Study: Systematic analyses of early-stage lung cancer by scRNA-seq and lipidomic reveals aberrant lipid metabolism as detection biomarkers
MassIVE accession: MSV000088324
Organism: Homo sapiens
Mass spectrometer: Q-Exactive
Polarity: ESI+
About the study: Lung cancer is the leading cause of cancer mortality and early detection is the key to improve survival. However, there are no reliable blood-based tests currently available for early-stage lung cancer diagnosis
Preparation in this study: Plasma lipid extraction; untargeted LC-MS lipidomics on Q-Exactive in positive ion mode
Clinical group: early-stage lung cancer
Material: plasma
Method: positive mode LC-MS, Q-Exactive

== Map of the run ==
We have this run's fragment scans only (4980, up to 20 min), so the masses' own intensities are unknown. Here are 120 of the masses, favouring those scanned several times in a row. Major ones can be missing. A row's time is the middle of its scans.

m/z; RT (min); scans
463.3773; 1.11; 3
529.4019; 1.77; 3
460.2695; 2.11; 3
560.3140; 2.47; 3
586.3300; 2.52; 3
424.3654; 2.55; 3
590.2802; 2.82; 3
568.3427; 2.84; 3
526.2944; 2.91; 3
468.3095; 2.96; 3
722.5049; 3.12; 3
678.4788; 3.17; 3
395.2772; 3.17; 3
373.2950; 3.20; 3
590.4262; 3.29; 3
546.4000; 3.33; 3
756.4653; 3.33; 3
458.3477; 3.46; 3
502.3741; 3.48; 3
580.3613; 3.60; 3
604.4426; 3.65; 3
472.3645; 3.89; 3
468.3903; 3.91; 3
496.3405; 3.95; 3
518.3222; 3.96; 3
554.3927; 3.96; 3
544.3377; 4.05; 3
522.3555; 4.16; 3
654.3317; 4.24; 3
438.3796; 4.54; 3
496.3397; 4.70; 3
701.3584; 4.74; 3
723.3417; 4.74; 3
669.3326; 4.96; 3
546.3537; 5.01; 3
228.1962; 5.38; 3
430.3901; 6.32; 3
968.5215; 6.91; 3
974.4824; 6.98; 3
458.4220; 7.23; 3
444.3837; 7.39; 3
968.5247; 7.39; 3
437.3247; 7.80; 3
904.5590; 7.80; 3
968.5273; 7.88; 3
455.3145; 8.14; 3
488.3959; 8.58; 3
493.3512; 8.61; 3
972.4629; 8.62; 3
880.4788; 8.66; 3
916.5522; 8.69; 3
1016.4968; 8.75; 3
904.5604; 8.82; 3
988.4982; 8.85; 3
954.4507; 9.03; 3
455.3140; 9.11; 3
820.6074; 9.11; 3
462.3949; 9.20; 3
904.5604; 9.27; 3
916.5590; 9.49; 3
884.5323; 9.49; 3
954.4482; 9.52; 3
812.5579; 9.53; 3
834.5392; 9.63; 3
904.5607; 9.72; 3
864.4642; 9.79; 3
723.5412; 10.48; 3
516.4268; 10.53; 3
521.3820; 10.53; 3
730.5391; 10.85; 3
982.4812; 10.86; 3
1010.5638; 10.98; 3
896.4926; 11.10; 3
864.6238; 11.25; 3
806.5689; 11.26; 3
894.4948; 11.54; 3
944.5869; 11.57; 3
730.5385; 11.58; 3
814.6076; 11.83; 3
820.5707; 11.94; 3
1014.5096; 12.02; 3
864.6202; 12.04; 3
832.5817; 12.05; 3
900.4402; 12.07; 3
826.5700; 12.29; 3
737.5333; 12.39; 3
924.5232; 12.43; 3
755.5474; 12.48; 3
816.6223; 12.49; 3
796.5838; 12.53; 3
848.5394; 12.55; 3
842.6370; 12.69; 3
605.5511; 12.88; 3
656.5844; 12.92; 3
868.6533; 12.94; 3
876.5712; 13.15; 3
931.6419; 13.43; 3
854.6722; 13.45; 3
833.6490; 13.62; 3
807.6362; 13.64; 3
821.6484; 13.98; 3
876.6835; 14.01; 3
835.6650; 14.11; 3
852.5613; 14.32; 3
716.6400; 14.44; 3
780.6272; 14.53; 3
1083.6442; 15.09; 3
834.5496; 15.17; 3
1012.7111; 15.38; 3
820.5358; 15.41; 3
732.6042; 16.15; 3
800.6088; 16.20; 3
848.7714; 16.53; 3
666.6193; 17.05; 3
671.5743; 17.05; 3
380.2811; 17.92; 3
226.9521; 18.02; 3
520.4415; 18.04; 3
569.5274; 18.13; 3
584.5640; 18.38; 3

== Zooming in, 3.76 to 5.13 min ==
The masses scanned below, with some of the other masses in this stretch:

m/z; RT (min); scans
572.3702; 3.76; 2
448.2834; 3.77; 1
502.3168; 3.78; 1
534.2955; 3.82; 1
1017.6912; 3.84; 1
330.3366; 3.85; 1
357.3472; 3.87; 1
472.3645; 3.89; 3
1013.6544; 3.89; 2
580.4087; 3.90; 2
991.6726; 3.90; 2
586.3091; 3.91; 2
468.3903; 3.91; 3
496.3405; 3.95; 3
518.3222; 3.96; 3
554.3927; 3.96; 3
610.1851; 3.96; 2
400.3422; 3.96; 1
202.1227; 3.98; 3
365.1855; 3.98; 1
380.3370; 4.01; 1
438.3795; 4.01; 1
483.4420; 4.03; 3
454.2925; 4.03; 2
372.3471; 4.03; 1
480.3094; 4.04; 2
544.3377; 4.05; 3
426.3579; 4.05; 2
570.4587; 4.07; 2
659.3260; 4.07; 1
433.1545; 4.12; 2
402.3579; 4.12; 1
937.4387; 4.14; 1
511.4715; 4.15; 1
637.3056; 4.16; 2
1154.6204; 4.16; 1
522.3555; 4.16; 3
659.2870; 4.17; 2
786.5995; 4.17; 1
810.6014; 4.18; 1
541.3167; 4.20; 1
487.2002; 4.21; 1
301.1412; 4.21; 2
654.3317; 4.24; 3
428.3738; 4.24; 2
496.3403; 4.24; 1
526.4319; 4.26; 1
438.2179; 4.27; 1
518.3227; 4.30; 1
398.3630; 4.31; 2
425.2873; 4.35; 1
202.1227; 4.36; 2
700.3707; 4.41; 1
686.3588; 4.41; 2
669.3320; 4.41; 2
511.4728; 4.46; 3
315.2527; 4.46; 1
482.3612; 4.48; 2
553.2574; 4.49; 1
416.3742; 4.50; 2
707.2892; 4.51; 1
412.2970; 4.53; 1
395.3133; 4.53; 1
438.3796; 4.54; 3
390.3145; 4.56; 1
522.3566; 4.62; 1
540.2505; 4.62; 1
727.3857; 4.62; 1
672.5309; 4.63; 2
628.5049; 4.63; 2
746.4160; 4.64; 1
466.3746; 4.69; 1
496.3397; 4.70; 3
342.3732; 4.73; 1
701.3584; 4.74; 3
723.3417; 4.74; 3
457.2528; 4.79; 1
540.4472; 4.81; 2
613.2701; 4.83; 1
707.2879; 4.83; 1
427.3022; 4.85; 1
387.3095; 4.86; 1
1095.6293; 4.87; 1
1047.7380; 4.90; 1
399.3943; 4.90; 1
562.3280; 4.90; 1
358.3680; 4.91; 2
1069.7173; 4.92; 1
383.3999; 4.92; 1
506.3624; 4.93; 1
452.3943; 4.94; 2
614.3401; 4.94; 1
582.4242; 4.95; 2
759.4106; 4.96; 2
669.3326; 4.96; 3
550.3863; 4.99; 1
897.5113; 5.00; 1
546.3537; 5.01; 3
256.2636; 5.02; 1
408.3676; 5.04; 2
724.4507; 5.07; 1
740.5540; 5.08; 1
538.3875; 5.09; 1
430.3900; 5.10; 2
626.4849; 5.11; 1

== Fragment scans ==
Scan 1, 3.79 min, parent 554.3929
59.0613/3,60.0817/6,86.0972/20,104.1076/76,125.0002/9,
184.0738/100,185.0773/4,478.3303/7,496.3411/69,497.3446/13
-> C26H57N3O7P+; most likely C26H53N2O7P as [M+NH4]+. No structure assigned. (p = 0.72).
Peak assignments: 496.3411 C24H51NO7P+; 478.3303 C24H49NO6P+; 125.0002 C2H6O4P+; 104.1076 C5H14NO+; 86.0972 C5H12N+; 60.0817 C3H10N+

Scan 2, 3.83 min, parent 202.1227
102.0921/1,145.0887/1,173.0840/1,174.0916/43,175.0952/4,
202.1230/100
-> [M+H]+ of C13H15NO; best candidate, uncertain: 6-ethoxy-2,4-dimethylquinoline, CCOc1ccc2nc(C)cc(C)c2c1. (p = 0.67). Class: Quinolines and derivatives.
Possible structures for C13H15NO [M+H]+ (probability): 0.67 6-ethoxy-2,4-dimethylquinoline, CCOc1ccc2nc(C)cc(C)c2c1; 0.33 not listed
Peak assignments: 202.1230 C13H16NO+ precursor; 174.0916 C11H12NO+

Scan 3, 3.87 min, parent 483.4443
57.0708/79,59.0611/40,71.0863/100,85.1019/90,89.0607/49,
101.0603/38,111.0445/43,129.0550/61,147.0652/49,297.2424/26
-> C30H59O4+; most likely C30H58O4 as [M+H]+. No structure assigned. (p = 0.76). Class: Fatty Acyls.
Possible structures for C30H58O4 [M+H]+ (probability): 0.07 bis(10-methylundecyl) hexanedioate, CC(C)CCCCCCCCCOC(=O)CCCCC(=O)OCCCCCCCCCC(C)C; 0.04 didodecyl hexanedioate, CCCCCCCCCCCCOC(=O)CCCCC(=O)OCCCCCCCCCCCC; 0.89 not listed
Peak assignments: 297.2424 C18H33O3+; 147.0652 C6H11O4+; 129.0550 C6H9O3+; 111.0445 C6H7O2+; 101.0603 C5H9O2+; 85.1019 C6H13+; 71.0863 C5H11+; 57.0708 C4H9+

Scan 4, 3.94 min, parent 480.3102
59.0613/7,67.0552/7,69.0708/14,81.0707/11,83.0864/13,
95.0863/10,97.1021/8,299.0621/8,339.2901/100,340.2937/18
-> Level 3: LPE 18:1 | C23H46NO7P | [M+H]+.
Peak assignments: 339.2901 C21H39O3+; 97.1021 C7H13+; 95.0863 C7H11+; 83.0864 C6H11+; 81.0707 C6H9+; 69.0708 C5H9+; 67.0552 C5H7+

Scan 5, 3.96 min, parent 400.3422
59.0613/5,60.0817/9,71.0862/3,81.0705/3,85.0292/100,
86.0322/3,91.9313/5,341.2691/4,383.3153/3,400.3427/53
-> The ion is C23H46NO4+. (p = 1.00). Class: Fatty Acyls.
Peak assignments: 400.3427 C23H46NO4+ precursor; 85.0292 C4H5O2+; 60.0817 C3H10N+

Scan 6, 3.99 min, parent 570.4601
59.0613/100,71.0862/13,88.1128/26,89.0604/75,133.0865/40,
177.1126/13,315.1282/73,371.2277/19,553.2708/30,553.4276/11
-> Tentative composition C29H64NO9+. Some main peaks are unassigned, so the spectrum may be mixed.

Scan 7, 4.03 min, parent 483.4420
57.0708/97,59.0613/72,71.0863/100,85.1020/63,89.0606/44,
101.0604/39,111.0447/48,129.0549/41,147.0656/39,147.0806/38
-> C30H59O4+; most likely C30H58O4 as [M+H]+. No structure assigned. (p = 0.76). Class: Fatty Acyls.
Possible structures for C30H58O4 [M+H]+ (probability): 0.07 bis(10-methylundecyl) hexanedioate, CC(C)CCCCCCCCCOC(=O)CCCCC(=O)OCCCCCCCCCC(C)C; 0.04 didodecyl hexanedioate, CCCCCCCCCCCCOC(=O)CCCCC(=O)OCCCCCCCCCCCC; 0.89 not listed
Peak assignments: 147.0806 C10H11O+; 147.0656 C6H11O4+; 129.0549 C6H9O3+; 111.0447 C6H7O2+; 101.0604 C5H9O2+; 85.1020 C6H13+; 71.0863 C5H11+; 57.0708 C4H9+

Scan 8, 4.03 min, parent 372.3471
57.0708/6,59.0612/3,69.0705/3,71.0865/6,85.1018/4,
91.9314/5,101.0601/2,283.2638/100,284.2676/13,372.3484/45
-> [M]+ of C22H46NO3; probably 2-hexadecanoyloxyethyl-(2-hydroxyethyl)-dimethylazanium, CCCCCCCCCCCCCCCC(=O)OCC[N+](C)(C)CCO or a near isomer. (p = 0.78).
Peak assignments: 372.3484 C22H46NO3+ precursor; 283.2638 C18H35O2+; 85.1018 C6H13+; 71.0865 C5H11+; 57.0708 C4H9+

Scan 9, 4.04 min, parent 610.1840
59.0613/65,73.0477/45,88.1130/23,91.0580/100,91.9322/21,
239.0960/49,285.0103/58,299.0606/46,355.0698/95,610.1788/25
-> Likely siloxane background ion. (p = 0.95)

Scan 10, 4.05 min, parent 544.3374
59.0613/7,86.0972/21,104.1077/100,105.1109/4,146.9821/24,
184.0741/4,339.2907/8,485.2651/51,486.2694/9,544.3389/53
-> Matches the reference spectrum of LPC 18:1: C26H52NO7P, ion [M+Na]+. Compound class: lysophosphatidylcholine.
Peak assignments: 544.3389 C26H52NNaO7P+ precursor; 485.2651 C23H43NaO7P+; 146.9821 C2H5NaO4P+; 104.1077 C5H14NO+; 86.0972 C5H12N+

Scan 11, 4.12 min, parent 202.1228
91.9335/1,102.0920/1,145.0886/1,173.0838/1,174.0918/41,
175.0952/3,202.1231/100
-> [M+H]+ of C13H15NO; best candidate, uncertain: 6-ethoxy-2,4-dimethylquinoline, CCOc1ccc2nc(C)cc(C)c2c1. (p = 0.66).
Possible structures for C13H15NO [M+H]+ (probability): 0.66 6-ethoxy-2,4-dimethylquinoline, CCOc1ccc2nc(C)cc(C)c2c1; 0.34 not listed
Peak assignments: 202.1231 C13H16NO+ precursor; 174.0918 C11H12NO+

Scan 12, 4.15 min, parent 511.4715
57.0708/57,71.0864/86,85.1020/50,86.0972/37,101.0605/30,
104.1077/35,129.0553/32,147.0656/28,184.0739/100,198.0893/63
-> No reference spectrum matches. No confident formula. By mass alone: 104.1077 C5H14NO+, 86.0972 C5H12N+, 85.1020 C6H13+, 71.0864 C5H11+, 57.0708 C4H9+. Possible markers: 104.1077 (choline).

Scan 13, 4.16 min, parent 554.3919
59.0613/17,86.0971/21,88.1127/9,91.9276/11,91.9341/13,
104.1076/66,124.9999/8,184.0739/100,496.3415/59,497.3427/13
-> C26H57N3O7P+; most likely C26H53N2O7P as [M+NH4]+. No structure assigned. (p = 0.70).
Peak assignments: 496.3415 C24H51NO7P+; 104.1076 C5H14NO+; 88.1127 C5H14N+; 86.0971 C5H12N+; 59.0613 C2H7N2+

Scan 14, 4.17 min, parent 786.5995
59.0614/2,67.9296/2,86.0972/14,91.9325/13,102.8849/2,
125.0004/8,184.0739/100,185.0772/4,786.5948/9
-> Level 3: PC 36:2 | C44H84NO8P | [M+H]+.
Peak assignments: 184.0739 C5H15NO4P+; 125.0004 C2H6O4P+; 86.0972 C5H12N+

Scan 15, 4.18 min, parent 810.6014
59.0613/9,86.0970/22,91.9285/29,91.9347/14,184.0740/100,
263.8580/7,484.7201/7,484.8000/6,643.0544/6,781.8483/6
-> Level 3: PC 38:4 | C46H84NO8P | [M+H]+.
Peak assignments: 184.0740 C5H15NO4P+; 86.0970 C5H12N+

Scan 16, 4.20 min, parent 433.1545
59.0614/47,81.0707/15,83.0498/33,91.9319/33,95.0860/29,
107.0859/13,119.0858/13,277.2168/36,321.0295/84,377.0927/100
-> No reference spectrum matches. No confident formula. Neutral losses: C4H8 to 377.0927. By mass alone: 119.0858 C9H11+, 107.0859 C8H11+, 95.0860 C7H11+, 81.0707 C6H9+, 59.0614 C2H7N2+.

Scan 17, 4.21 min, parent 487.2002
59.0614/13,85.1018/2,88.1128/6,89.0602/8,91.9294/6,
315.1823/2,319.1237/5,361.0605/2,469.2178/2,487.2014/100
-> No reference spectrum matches. No confident formula. By mass alone: 89.0602 C4H9O2+, 88.1128 C5H14N+, 85.1018 C6H13+, 59.0614 C2H7N2+. Possible markers: 89.0602 (polyethylene glycol unit).

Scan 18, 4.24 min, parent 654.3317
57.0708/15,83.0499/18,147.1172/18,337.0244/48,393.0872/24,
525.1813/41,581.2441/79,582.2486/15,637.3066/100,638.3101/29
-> [M+NH4]+ of C33H50O8P2; best candidate, uncertain: CC(C)(C)c1ccc(OP2(=O)OCC3(CO2)COP(=O)(Oc2ccc(C(C)(C)C)cc2C(C)(C)C)OC3)c(C(C)(C)C)c1. (p = 0.64).
Possible structures for C33H50O8P2 [M+NH4]+ (probability): 0.64 CC(C)(C)c1ccc(OP2(=O)OCC3(CO2)COP(=O)(Oc2ccc(C(C)(C)C)cc2C(C)(C)C)OC3)c(C(C)(C)C)c1; 0.36 not listed
Peak assignments: 637.3066 C33H51O8P2+; 581.2441 C29H43O8P2+; 525.1813 C25H35O8P2+; 393.0872 C15H23O8P2+; 147.1172 C11H15+; 83.0499 C5H7O+; 57.0708 C4H9+

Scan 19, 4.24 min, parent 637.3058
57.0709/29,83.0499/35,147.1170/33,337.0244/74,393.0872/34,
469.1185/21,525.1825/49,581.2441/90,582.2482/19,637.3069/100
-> Appears at about the same time as scan 18, and the two masses fit one molecule, C33H50O8P2, as [M+NH4]+ there and [M+H]+ here. The ion is then C33H51O8P2+.
Peak assignments: 637.3069 C33H51O8P2+ precursor; 581.2441 C29H43O8P2+; 525.1825 C25H35O8P2+; 469.1185 C21H27O8P2+; 393.0872 C15H23O8P2+; 147.1170 C11H15+; 83.0499 C5H7O+; 57.0709 C4H9+

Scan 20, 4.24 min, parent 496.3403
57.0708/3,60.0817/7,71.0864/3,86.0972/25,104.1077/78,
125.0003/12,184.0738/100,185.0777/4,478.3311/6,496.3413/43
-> LPC 16:0, C24H50NO7P, [M+H]+; lysophosphatidylcholine by its class-specific fragments.
Peak assignments: 496.3413 C24H51NO7P+ precursor; 478.3311 C24H49NO6P+; 184.0738 C5H15NO4P+; 125.0003 C2H6O4P+; 104.1077 C5H14NO+; 86.0972 C5H12N+; 60.0817 C3H10N+

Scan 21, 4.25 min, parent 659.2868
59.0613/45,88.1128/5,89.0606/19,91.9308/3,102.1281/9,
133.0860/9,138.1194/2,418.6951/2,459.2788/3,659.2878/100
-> Elutes with scan 18, and together they fit one molecule, C33H50O8P2, as [M+NH4]+ there and [M+Na]+ here. The ion is then C33H50NaO8P2+.

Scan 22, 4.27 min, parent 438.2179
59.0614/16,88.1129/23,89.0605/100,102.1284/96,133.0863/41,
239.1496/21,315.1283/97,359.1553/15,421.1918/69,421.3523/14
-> The ion is C21H38Cl2NO4+. (p = 0.91).
Peak assignments: 421.1918 C21H35Cl2O4+; 359.1553 C19H29Cl2O2+

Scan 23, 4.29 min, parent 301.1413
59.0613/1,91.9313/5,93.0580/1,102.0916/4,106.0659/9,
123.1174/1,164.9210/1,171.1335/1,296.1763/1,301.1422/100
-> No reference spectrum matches. No confident formula. By mass alone: 123.1174 C9H15+, 106.0659 C7H8N+, 59.0613 C2H7N2+.

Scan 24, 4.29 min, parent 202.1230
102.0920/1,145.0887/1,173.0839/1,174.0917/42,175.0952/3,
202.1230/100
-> [M+H]+ of C13H15NO; best candidate, uncertain: 6-ethoxy-2,4-dimethylquinoline, CCOc1ccc2nc(C)cc(C)c2c1. (p = 0.67). Class: Quinolines and derivatives.
Possible structures for C13H15NO [M+H]+ (probability): 0.67 6-ethoxy-2,4-dimethylquinoline, CCOc1ccc2nc(C)cc(C)c2c1; 0.33 not listed
Peak assignments: 202.1230 C13H16NO+ precursor; 174.0917 C11H12NO+

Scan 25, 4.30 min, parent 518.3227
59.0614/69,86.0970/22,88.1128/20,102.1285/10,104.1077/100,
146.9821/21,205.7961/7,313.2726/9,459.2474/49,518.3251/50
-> Comes out with scan 20, and the two masses fit one molecule, C24H50NO7P, as [M+H]+ there and [M+Na]+ here. A weak lead: LPC 16:0, C24H50NO7P, [M+Na]+. (p = 0.67).
Peak assignments: 518.3251 C24H50NNaO7P+ precursor; 146.9821 C2H5NaO4P+; 104.1077 C5H14NO+; 102.1285 C6H16N+; 88.1128 C5H14N+; 86.0970 C5H12N+

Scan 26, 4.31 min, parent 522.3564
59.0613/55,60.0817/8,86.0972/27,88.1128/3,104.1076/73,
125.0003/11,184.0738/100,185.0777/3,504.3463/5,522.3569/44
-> Level 3: LPC 18:1 | C26H52NO7P | [M+H]+. Double-bond position and branching are not determined.
Peak assignments: 522.3569 C26H53NO7P+ precursor; 504.3463 C26H51NO6P+; 184.0738 C5H15NO4P+; 125.0003 C2H6O4P+; 104.1076 C5H14NO+; 86.0972 C5H12N+; 60.0817 C3H10N+

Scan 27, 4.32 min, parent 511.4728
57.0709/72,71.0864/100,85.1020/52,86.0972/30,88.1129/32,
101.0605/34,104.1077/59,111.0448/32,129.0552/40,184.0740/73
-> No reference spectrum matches. No confident formula. By mass alone: 104.1077 C5H14NO+, 88.1129 C5H14N+, 86.0972 C5H12N+, 85.1020 C6H13+, 71.0864 C5H11+, 57.0709 C4H9+. Possible markers: 104.1077 (choline).

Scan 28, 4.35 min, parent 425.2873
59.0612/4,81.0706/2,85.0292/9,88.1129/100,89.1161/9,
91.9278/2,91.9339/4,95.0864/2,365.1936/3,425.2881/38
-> The ion is C22H42NaO6+. This ion alone may not settle the call. Some main peaks are unassigned, so the spectrum may be mixed.

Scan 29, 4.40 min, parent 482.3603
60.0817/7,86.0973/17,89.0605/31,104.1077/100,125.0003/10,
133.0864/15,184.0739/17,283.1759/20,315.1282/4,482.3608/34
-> Level 3: C24H52NO6P | [M+H]+ | LPC O-16:0 or isomer.
Peak assignments: 482.3608 C24H53NO6P+ precursor; 184.0739 C5H15NO4P+; 125.0003 C2H6O4P+; 104.1077 C5H14NO+; 86.0973 C5H12N+; 60.0817 C3H10N+

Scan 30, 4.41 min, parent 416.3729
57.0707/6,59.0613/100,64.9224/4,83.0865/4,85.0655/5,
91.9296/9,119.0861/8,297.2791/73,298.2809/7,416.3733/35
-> Tentative composition C24H50NO4+. This ion alone may not settle the call.

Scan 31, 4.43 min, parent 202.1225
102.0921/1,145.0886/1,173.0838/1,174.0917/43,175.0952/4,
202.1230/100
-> [M+H]+ of C13H15NO; best candidate, uncertain: 6-ethoxy-2,4-dimethylquinoline, CCOc1ccc2nc(C)cc(C)c2c1. (p = 0.67). Class: Quinolines and derivatives.
Possible structures for C13H15NO [M+H]+ (probability): 0.67 6-ethoxy-2,4-dimethylquinoline, CCOc1ccc2nc(C)cc(C)c2c1; 0.33 not listed
Peak assignments: 202.1230 C13H16NO+ precursor; 174.0917 C11H12NO+

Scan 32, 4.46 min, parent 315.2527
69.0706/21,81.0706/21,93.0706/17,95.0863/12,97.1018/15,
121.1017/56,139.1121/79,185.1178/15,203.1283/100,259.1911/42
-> Neutral formula C18H34O4 ([M+H]+); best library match Dibutyl sebacate, SMILES CCCCOC(=O)CCCCCCCCC(=O)OCCCC.
Peak assignments: 259.1911 C14H27O4+ (piece *OC(=O)CCCCCCCCC(=O)OCCCC); 203.1283 C10H19O4+; 185.1178 C10H17O3+; 139.1121 C9H15O+; 121.1017 C9H13+; 97.1018 C7H13+; 95.0863 C7H11+; 93.0706 C7H9+; 81.0706 C6H9+; 69.0706 C5H9+

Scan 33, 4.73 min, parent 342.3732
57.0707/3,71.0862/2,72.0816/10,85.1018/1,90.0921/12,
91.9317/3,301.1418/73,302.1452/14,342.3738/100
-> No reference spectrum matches. No confident formula. By mass alone: 90.0921 C4H12NO+, 72.0816 C4H10N+.

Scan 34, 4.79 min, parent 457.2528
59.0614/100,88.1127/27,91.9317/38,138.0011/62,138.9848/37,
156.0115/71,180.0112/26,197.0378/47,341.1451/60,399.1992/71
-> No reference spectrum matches. Formula candidates: C26H37N2O3S+ 0.19. By mass alone: 88.1127 C5H14N+, 59.0614 C2H7N2+.

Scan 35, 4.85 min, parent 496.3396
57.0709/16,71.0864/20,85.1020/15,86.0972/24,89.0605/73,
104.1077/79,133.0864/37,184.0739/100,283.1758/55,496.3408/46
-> Level 3: LPC 16:0 | C24H50NO7P | [M+H]+.
Peak assignments: 496.3408 C24H51NO7P+ precursor; 184.0739 C5H15NO4P+; 104.1077 C5H14NO+; 86.0972 C5H12N+; 85.1020 C6H13+; 71.0864 C5H11+; 57.0709 C4H9+

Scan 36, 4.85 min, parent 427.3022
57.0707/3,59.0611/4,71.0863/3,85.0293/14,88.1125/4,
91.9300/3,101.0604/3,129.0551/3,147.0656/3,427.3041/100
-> C22H44NaO6+; most likely C22H44O6 as [M+Na]+. No structure assigned. (p = 0.91). Class: Glycerolipids. This ion alone may not settle the call.
Peak assignments: 427.3041 C22H44NaO6+ precursor; 147.0656 C6H11O4+; 129.0551 C6H9O3+; 101.0604 C5H9O2+; 85.0293 C4H5O2+; 71.0863 C5H11+; 57.0707 C4H9+

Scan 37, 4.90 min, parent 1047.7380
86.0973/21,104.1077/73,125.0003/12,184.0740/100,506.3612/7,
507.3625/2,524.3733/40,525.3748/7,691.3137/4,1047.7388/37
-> The ion is C52H109N2O14P2+. (p = 0.99). Class: Glycerophospholipids.
Peak assignments: 1047.7388 C52H109N2O14P2+ precursor; 506.3612 C26H53NO6P+; 184.0740 C5H15NO4P+; 125.0003 C2H6O4P+; 104.1077 C5H14NO+; 86.0973 C5H12N+

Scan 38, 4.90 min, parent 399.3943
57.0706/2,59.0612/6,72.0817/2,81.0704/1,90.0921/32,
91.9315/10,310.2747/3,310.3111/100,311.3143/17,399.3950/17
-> C24H51N2O2+; most likely C24H51N2O2 as [M]+. No structure assigned. (p = 0.77). Class: Fatty Acyls.
Possible structures (probability): 0.12 2-hydroxyethyl-dimethyl-[2-(octadecanoylamino)ethyl]azanium, CCCCCCCCCCCCCCCCCC(=O)NCC[N+](C)(C)CCO as [M]+; 0.11 CCCCCCCCCCCCCCCCC(=O)NCCC[N+](C)(C)CCO as [M]+; 0.03 N-[2-[ethyl(2-hydroxyethyl)amino]ethyl]octadecanamide, CCCCCCCCCCCCCCCCCC(=O)NCCN(CC)CCO as [M+H]+; 0.74 not listed
Peak assignments: 399.3950 C24H51N2O2+ precursor; 310.3111 C20H40NO+; 90.0921 C4H12NO+; 59.0612 C2H7N2+

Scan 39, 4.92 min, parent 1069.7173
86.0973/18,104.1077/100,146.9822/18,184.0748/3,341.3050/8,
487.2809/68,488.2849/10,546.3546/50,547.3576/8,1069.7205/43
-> The ion is C52H108N2NaO14P2+. (p = 0.99).
Peak assignments: 1069.7205 C52H108N2NaO14P2+ precursor; 341.3050 C21H41O3+; 146.9822 C2H5NaO4P+; 104.1077 C5H14NO+; 86.0973 C5H12N+

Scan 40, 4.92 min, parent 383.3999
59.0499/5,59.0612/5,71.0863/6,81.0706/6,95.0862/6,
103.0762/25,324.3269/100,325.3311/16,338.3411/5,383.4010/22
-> Tentative composition C24H51N2O+. (p = 0.84).
Possible structures (probability): 0.13 trimethyl-[3-(octadecanoylamino)propyl]azanium, CCCCCCCCCCCCCCCCCC(=O)NCCC[N+](C)(C)C as [M]+; 0.09 trimethyl-[2-[methyl(octadecanoyl)amino]ethyl]azanium, CCCCCCCCCCCCCCCCCC(=O)N(C)CC[N+](C)(C)C as [M]+; 0.05 N-[3-(propylamino)propyl]octadecanamide, CCCCCCCCCCCCCCCCCC(=O)NCCCNCCC as [M+H]+; 0.05 N-[3-[ethyl(methyl)amino]propyl]octadecanamide, CCCCCCCCCCCCCCCCCC(=O)NCCCN(C)CC as [M+H]+; 0.05 N-[3-[ethyl(methyl)amino]propyl]-16-methylheptadecanamide, CCN(C)CCCNC(=O)CCCCCCCCCCCCCCC(C)C as [M+H]+; 0.63 not listed
Peak assignments: 383.4010 C24H51N2O+ precursor; 324.3269 C21H42NO+; 95.0862 C7H11+; 81.0706 C6H9+; 71.0863 C5H11+; 59.0612 C2H7N2+; 59.0499 C3H7O+

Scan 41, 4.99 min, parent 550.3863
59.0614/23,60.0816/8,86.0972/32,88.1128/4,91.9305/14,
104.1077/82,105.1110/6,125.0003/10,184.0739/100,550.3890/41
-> lysophosphatidylcholine; LPC 20:1; C28H56NO7P; [M+H]+.
Peak assignments: 550.3890 C28H57NO7P+ precursor; 184.0739 C5H15NO4P+; 125.0003 C2H6O4P+; 104.1077 C5H14NO+; 86.0972 C5H12N+; 60.0816 C3H10N+

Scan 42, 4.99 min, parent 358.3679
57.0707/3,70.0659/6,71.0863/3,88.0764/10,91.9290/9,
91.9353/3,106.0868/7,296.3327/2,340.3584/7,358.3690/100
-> The ion is C22H48NO2+. (p = 1.00).
Peak assignments: 358.3690 C22H48NO2+ precursor; 340.3584 C22H46NO+; 296.3327 C20H42N+; 71.0863 C5H11+; 57.0707 C4H9+

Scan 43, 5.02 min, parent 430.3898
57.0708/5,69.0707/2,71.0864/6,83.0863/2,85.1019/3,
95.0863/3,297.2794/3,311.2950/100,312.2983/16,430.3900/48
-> The ion is C25H52NO4+. (p = 0.93). Class: Fatty Acyls.
Possible structures for C25H52NO4 [M]+ (probability): 0.36 bis(2-hydroxyethyl)-methyl-(2-octadecanoyloxyethyl)azanium, CCCCCCCCCCCCCCCCCC(=O)OCC[N+](C)(CCO)CCO; 0.64 not listed
Peak assignments: 430.3900 C25H52NO4+ precursor; 311.2950 C20H39O2+; 71.0864 C5H11+; 57.0708 C4H9+

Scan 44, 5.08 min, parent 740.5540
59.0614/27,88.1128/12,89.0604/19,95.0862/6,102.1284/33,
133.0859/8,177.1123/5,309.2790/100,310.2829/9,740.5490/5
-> The ion is C38H78NO12+. (p = 0.98). Class: Fatty Acyls.
Peak assignments: 740.5490 C38H78NO12+ precursor; 309.2790 C20H37O2+; 177.1123 C8H17O4+; 133.0859 C6H13O3+; 95.0862 C7H11+; 89.0604 C4H9O2+

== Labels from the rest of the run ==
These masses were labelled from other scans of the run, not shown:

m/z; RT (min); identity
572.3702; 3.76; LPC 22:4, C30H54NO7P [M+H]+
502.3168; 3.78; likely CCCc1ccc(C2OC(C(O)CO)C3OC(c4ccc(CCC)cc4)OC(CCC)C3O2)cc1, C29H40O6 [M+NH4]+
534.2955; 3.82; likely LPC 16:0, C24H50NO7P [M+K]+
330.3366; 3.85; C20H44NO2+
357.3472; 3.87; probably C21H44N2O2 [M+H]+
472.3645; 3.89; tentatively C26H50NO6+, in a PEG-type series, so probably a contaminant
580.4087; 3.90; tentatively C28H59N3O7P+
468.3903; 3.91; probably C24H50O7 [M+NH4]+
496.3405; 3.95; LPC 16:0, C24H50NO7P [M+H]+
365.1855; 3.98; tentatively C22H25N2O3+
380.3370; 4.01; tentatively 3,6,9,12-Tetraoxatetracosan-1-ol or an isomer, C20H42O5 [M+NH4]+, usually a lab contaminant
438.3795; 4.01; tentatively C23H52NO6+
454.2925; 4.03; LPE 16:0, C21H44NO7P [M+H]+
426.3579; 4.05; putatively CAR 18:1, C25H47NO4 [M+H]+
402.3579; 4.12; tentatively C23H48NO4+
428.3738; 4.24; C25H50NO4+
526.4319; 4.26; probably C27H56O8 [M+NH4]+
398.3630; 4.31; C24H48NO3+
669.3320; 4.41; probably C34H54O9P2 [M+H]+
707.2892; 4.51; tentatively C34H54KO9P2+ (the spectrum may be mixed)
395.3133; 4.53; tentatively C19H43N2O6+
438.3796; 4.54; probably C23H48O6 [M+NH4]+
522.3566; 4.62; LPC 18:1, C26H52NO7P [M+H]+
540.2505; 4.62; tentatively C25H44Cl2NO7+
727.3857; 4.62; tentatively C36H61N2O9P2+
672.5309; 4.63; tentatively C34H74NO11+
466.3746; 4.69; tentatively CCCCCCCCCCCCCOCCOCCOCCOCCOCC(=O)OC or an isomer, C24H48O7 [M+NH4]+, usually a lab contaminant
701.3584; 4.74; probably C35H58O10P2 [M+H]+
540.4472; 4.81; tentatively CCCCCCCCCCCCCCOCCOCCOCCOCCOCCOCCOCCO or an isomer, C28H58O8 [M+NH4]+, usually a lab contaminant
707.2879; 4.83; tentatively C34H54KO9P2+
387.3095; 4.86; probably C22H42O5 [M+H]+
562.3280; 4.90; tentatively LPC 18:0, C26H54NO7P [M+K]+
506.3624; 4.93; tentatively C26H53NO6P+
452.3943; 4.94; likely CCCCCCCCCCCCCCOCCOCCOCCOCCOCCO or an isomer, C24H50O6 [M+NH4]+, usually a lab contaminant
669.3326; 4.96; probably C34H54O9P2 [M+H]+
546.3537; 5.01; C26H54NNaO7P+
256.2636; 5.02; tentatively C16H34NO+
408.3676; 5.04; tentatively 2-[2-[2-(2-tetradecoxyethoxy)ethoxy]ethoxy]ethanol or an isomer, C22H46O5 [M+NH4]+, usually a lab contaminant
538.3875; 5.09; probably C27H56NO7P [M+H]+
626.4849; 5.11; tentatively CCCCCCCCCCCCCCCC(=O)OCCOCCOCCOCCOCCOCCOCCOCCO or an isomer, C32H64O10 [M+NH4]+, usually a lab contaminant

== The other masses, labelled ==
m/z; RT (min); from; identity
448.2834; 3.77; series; probably a PEG-type polymer or detergent, in a series 44.026 Da apart in neutral mass
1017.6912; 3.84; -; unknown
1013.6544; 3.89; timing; probably [2M+Na]+ of the molecule that gives 496.3405 (LPC 16:0)
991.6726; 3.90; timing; probably [2M+H]+ of the molecule that gives 496.3405 (LPC 16:0)
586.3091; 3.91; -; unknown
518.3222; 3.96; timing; probably [M+Na]+ of the molecule that gives 496.3405 (LPC 16:0)
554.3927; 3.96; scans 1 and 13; probably C26H53N2O7P [M+NH4]+
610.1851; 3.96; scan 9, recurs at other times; probably a siloxane background ion (perhaps background, or a peak's tail)
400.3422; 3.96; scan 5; C23H46NO4+
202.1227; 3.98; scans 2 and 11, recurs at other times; tentatively 6-ethoxy-2,4-dimethylquinoline, C13H15NO [M+H]+ (perhaps background, or a peak's tail)
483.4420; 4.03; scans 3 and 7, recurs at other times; probably C30H58O4 [M+H]+ (perhaps background, or a peak's tail)
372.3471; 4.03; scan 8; likely 2-hexadecanoyloxyethyl-(2-hydroxyethyl)-dimethylazanium or an isomer, C22H46NO3 [M]+
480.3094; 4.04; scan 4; LPE 18:1, C23H46NO7P [M+H]+
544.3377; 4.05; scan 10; putatively LPC 18:1, C26H52NO7P [M+Na]+
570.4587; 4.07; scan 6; tentatively C29H64NO9+ (the spectrum may be mixed)
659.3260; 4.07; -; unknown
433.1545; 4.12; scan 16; unknown
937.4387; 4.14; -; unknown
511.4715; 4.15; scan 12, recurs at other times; unknown (perhaps background, or a peak's tail)
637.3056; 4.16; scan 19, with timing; probably [M+H]+ of the molecule that gives 654.3317 (C33H50O8P2), usually a lab contaminant
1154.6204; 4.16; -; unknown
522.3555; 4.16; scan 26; LPC 18:1, C26H52NO7P [M+H]+
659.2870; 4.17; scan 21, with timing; probably [M+Na]+ of the molecule that gives 654.3317 (C33H50O8P2), usually a lab contaminant
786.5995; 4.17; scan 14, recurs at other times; PC 36:2, C44H84NO8P [M+H]+ (perhaps background, or a peak's tail)
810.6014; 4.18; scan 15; PC 38:4, C46H84NO8P [M+H]+
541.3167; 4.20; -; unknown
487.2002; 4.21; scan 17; unknown
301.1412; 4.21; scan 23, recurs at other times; unknown (perhaps background, or a peak's tail)
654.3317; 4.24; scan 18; tentatively CC(C)(C)c1ccc(OP2(=O)OCC3(CO2)COP(=O)(Oc2ccc(C(C)(C)C)cc2C(C)(C)C)OC3)c(C(C)(C)C)c1, C33H50O8P2 [M+NH4]+, usually a lab contaminant
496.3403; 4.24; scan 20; LPC 16:0, C24H50NO7P [M+H]+
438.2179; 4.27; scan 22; C21H38Cl2NO4+
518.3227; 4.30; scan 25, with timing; probably [M+Na]+ of the molecule that gives 496.3403 (LPC 16:0)
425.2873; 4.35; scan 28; probably C22H42NaO6+ (the spectrum may be mixed)
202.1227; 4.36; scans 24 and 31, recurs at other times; tentatively 6-ethoxy-2,4-dimethylquinoline, C13H15NO [M+H]+ (perhaps background, or a peak's tail)
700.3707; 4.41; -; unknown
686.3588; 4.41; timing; probably [M+NH4]+ of the molecule that gives 669.3320 (C34H54O9P2)
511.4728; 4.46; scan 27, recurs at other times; unknown (perhaps background, or a peak's tail)
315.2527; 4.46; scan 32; putatively Dibutyl sebacate, C18H34O4 [M+H]+, usually a lab contaminant
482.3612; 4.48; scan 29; tentatively LPC O-16:0 or an isomer, C24H52NO6P [M+H]+
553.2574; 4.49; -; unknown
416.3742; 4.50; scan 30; tentatively C24H50NO4+
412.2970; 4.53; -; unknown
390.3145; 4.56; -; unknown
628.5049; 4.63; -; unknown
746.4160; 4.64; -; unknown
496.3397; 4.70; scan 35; LPC 16:0, C24H50NO7P [M+H]+
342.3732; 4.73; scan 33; unknown
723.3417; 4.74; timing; probably [M+Na]+ of the molecule that gives 701.3584 (C35H58O10P2)
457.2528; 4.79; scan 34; unknown
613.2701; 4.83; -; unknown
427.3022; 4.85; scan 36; probably C22H44O6 [M+Na]+
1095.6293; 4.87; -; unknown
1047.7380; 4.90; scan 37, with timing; probably [2M+H]+ of the molecule that gives 562.3280 (tentatively LPC 18:0)
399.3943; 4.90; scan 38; probably C24H51N2O2 [M]+
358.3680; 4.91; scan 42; C22H48NO2+
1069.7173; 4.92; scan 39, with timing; probably [2M+Na]+ of the molecule that gives 562.3280 (tentatively LPC 18:0)
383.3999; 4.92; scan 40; tentatively C24H51N2O+
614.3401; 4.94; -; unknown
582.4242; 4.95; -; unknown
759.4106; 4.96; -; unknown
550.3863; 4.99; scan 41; LPC 20:1, C28H56NO7P [M+H]+
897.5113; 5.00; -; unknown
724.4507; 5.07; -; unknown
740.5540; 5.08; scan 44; C38H78NO12+
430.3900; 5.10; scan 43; C25H52NO4+

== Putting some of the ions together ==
- At 3.95 min, 4 masses probably come from one molecule, LPC 16:0 (C24H50NO7P): 496.3405 [M+H]+, 518.3222 [M+Na]+, 991.6726 [2M+H]+ and 1013.6544 [2M+Na]+.
- At 4.24 min, 3 masses probably come from one molecule, tentatively CC(C)(C)c1ccc(OP2(=O)OCC3(CO2)COP(=O)(Oc2ccc(C(C)(C)C)cc2C(C)(C)C)OC3)c(C(C)(C)C)c1 (C33H50O8P2), usually a lab contaminant: 654.3317 [M+NH4]+, 637.3056 [M+H]+ and 659.2870 [M+Na]+.
- At 4.24 min, 2 masses probably come from one molecule, LPC 16:0 (C24H50NO7P): 496.3403 [M+H]+ and 518.3227 [M+Na]+.
- At 4.41 min, 2 masses probably come from one molecule, C34H54O9P2: 669.3320 [M+H]+ and 686.3588 [M+NH4]+.
- At 4.74 min, 2 masses probably come from one molecule, C35H58O10P2: 701.3584 [M+H]+ and 723.3417 [M+Na]+.
- At 4.90 min, 3 masses probably come from one molecule, tentatively LPC 18:0 (C26H54NO7P): 562.3280 [M+K]+, 1047.7380 [2M+H]+ and 1069.7173 [2M+Na]+.